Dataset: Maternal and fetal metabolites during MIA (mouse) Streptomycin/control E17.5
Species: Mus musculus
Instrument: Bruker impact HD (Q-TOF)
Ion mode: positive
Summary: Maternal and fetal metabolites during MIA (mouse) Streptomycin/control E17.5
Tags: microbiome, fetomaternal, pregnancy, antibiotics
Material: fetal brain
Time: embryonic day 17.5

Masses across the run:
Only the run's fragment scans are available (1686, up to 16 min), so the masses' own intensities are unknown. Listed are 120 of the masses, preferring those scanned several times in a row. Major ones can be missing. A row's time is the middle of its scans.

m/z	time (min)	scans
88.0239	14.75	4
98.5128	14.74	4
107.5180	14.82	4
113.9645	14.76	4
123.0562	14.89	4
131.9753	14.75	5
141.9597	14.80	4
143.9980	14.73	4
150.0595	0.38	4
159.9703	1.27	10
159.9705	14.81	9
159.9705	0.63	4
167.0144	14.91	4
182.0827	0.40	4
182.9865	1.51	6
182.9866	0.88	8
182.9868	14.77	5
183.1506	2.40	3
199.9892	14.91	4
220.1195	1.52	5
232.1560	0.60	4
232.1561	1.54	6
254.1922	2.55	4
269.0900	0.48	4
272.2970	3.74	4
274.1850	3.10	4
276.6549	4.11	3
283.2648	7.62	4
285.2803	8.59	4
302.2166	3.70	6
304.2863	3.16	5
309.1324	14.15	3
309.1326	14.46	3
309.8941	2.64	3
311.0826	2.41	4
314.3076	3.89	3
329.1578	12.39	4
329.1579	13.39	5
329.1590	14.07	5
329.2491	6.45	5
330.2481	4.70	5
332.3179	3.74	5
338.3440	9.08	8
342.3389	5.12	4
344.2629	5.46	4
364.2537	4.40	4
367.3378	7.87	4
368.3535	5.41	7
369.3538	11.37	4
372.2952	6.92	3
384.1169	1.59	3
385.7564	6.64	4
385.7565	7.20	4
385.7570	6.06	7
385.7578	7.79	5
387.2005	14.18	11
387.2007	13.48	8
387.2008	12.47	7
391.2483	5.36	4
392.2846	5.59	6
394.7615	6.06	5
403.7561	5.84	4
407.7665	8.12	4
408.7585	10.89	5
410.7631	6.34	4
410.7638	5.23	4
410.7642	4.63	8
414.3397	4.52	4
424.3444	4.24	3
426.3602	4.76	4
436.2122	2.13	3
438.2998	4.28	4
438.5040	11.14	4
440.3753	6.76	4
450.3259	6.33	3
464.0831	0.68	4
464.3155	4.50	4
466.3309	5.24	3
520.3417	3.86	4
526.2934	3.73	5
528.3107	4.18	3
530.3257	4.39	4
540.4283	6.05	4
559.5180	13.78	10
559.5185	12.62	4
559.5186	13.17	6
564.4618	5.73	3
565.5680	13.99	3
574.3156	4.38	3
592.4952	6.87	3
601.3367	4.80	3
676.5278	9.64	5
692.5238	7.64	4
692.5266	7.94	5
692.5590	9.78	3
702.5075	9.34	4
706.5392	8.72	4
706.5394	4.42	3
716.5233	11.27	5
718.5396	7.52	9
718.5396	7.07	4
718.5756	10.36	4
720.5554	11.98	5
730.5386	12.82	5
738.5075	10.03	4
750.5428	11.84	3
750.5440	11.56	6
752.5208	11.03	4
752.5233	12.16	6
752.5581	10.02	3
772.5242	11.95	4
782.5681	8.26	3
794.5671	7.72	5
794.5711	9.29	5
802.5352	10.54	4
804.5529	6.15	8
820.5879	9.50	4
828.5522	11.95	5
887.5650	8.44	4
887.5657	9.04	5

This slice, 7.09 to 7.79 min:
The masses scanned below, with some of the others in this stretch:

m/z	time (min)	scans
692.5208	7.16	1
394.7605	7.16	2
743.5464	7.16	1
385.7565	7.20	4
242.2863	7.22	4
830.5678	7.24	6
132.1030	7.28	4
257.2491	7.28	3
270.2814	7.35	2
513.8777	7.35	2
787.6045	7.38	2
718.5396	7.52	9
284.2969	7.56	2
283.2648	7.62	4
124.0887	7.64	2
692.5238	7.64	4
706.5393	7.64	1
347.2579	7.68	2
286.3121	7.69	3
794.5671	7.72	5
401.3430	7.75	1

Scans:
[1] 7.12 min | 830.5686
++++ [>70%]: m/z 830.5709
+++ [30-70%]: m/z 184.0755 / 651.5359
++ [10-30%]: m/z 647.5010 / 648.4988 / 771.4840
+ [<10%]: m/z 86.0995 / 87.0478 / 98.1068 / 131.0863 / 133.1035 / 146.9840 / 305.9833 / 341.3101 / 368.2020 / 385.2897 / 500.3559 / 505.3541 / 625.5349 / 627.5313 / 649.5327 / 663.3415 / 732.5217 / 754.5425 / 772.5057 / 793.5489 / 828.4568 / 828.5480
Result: Tentative composition C48H81NO8P+.
Fragment ions:
- 131.0863: C10H11+
- 133.1035: C10H13+
- 146.9840: C4H4O4P+
- 500.3559: C27H51NO5P+
- 754.5425: C42H77NO8P+
- 830.5709: precursor

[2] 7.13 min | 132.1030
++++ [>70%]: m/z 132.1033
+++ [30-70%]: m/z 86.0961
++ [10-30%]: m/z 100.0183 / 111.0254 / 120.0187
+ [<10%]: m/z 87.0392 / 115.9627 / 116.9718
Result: C6H14NO2+; most likely C6H13NO2 as [M+H]+. No structure assigned.

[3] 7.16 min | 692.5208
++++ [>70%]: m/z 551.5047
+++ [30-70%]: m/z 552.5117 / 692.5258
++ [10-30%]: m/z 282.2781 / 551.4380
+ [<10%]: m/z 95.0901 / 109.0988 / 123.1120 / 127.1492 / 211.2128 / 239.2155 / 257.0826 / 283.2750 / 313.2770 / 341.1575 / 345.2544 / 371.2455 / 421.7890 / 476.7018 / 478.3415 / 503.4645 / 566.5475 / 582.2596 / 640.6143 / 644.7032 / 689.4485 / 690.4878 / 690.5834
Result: Fragments are those of a phosphatidylethanolamine. Mass fits PE 32:0, C37H74NO8P, as [M+H]+.
Fragment ions:
- 127.1492: C9H19+
- 313.2770: C19H37O3+
- 503.4645: C30H64O3P+
- 551.5047: C35H67O4+
- 692.5258: precursor

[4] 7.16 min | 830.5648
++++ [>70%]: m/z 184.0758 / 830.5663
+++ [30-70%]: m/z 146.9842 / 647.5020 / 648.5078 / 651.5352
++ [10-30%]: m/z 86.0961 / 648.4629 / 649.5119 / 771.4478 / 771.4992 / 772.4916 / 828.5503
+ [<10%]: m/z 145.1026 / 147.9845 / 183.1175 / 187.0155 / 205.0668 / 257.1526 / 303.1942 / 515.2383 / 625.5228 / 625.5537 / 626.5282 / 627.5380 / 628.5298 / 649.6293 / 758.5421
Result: Tentative composition C46H82NNaO8P+. This scan alone may not settle the call.
Fragment ions:
- 86.0961: C5H12N+
- 145.1026: C11H13+
- 205.0668: C15H9O+
- 303.1942: C17H28NaO3+
- 649.6293: C44H82NaO+
- 771.4992: C43H73NaO8P+
- 772.4916: C42H72NNaO8P+
- 830.5663: precursor

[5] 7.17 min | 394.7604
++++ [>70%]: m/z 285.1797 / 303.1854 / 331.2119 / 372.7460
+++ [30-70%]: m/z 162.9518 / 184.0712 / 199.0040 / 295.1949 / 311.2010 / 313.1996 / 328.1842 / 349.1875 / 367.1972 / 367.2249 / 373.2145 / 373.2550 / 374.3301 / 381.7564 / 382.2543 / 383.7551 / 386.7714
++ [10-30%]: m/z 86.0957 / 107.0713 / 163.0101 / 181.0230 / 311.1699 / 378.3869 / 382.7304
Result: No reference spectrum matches. No confident formula. Fragments with one fitting formula: 107.0713 C4H11O3+, 86.0957 C5H12N+.

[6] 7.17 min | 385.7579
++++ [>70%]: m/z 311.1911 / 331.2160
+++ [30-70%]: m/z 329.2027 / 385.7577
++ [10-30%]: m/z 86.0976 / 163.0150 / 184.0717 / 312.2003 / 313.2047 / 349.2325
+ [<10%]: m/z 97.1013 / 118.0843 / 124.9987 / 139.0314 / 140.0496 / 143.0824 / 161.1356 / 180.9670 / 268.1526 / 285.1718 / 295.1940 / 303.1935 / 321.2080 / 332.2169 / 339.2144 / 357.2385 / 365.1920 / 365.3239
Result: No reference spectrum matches. No confident formula. Fragments with one fitting formula: 97.1013 C7H13+, 86.0976 C5H12N+.

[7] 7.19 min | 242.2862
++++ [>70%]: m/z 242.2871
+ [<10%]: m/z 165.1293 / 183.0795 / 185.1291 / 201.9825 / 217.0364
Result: Tentative composition C16H36N+. This scan alone may not settle the call.

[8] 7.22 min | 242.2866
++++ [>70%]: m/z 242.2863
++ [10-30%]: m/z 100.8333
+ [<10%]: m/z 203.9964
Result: Tentative composition C16H36N+. This scan alone may not settle the call.

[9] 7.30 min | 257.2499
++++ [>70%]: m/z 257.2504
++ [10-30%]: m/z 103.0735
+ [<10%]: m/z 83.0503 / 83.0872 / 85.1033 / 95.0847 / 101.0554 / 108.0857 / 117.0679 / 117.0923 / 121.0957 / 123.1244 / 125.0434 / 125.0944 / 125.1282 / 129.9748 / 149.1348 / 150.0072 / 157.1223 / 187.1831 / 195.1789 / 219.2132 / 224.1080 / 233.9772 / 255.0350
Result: Tentative composition C16H33O2+. This scan alone may not settle the call.

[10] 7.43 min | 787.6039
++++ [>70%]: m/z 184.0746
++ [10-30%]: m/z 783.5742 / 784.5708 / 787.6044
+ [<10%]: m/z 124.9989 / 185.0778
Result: Composition C44H85NO8P+; not identified further. Class: Glycerophospholipids. What was isolated is the M+1 isotope of that ion.

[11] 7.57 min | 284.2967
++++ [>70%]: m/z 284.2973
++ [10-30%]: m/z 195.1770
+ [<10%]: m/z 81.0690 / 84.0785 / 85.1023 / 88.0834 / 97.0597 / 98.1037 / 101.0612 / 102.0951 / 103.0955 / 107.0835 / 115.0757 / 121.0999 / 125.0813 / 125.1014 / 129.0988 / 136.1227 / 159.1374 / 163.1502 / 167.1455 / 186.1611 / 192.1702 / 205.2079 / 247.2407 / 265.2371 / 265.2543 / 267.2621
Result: Tentative composition C18H38NO+. This scan alone may not settle the call.

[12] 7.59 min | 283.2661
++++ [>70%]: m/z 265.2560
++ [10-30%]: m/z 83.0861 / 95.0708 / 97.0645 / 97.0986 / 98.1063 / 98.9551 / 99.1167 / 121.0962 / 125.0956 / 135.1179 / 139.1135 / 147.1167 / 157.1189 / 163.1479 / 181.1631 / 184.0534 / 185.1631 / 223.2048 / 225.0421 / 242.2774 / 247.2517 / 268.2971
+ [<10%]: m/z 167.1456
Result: Composition C18H35O2+; not identified further. This scan alone may not settle the call.

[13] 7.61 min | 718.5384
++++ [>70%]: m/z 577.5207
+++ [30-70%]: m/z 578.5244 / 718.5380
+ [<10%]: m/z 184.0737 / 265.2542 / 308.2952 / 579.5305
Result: Fragments are those of a phosphatidylethanolamine. Mass fits PE 34:1, C39H76NO8P, as [M+H]+.
Fragment ions:
- 265.2542: C18H33O+
- 308.2952: C20H38NO+
- 577.5207: C37H69O4+
- 718.5380: precursor

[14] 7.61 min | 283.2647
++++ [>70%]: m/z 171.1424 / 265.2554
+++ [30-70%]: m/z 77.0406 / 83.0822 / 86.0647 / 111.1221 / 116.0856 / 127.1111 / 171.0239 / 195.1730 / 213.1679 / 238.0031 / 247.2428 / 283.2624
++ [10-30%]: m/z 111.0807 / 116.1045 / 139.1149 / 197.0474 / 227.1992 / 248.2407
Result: Tentative composition C18H35O2+.

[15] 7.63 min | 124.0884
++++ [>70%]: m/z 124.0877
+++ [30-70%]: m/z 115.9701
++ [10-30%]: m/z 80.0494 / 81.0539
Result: Tentative composition C6H10N3+. This scan alone may not settle the call.

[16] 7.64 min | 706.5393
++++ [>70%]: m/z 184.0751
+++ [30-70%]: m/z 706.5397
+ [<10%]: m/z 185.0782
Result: C38H77NO8P+; most likely C38H76NO8P as [M+H]+. No structure assigned. Class: Glycerophospholipids.
Fragment ions:
- 184.0751: C5H15NO4P+
- 706.5397: precursor

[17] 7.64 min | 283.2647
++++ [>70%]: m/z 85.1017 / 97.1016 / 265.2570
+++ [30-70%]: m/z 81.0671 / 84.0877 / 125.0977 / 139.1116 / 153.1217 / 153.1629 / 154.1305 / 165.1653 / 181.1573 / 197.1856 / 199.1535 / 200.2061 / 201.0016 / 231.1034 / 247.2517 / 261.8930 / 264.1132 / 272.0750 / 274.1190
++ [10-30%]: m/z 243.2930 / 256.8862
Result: Tentative composition C18H35O2+. Some main peaks are unassigned, so the spectrum may be mixed.

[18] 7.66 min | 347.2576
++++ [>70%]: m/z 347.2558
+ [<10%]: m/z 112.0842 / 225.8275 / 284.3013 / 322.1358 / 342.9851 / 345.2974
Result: Tentative composition C20H36NaO3+. This ion alone may not settle the call.

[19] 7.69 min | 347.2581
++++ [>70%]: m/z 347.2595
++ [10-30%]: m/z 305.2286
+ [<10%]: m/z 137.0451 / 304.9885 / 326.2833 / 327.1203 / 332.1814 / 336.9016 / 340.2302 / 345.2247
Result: Tentative composition C20H36NaO3+. This ion alone may not settle the call.

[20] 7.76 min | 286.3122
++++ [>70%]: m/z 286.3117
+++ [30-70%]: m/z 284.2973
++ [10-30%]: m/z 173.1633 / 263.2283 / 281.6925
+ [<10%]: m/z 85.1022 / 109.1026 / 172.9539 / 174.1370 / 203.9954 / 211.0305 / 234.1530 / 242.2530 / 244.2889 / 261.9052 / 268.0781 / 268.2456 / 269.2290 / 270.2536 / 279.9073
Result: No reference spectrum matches. No confident formula. Fragments with one fitting formula: 85.1022 C6H13+.

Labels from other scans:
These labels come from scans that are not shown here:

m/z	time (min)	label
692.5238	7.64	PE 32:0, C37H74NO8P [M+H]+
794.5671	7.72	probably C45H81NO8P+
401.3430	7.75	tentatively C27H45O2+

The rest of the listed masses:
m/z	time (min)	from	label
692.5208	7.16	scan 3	PE 32:0, C37H74NO8P [M+H]+
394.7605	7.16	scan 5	unassigned
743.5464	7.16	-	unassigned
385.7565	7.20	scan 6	unassigned
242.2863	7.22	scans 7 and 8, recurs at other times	tentatively C16H36N+ (perhaps background, or a peak's tail)
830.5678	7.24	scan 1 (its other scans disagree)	tentatively C48H81NO8P+
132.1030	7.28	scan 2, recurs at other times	probably C6H13NO2 [M+H]+ (perhaps background, or a peak's tail)
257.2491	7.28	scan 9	tentatively C16H33O2+
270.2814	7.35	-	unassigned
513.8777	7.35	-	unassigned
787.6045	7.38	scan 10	perhaps an isotope peak of C44H85NO8P+
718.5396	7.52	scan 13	PE 34:1, C39H76NO8P [M+H]+
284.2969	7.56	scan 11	tentatively C18H38NO+
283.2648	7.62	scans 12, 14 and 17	probably C18H35O2+
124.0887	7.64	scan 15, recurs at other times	tentatively C6H10N3+ (perhaps background, or a peak's tail)
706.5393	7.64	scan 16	probably C38H76NO8P [M+H]+
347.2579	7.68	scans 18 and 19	tentatively C20H36NaO3+
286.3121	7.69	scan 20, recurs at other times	unassigned (perhaps background, or a peak's tail)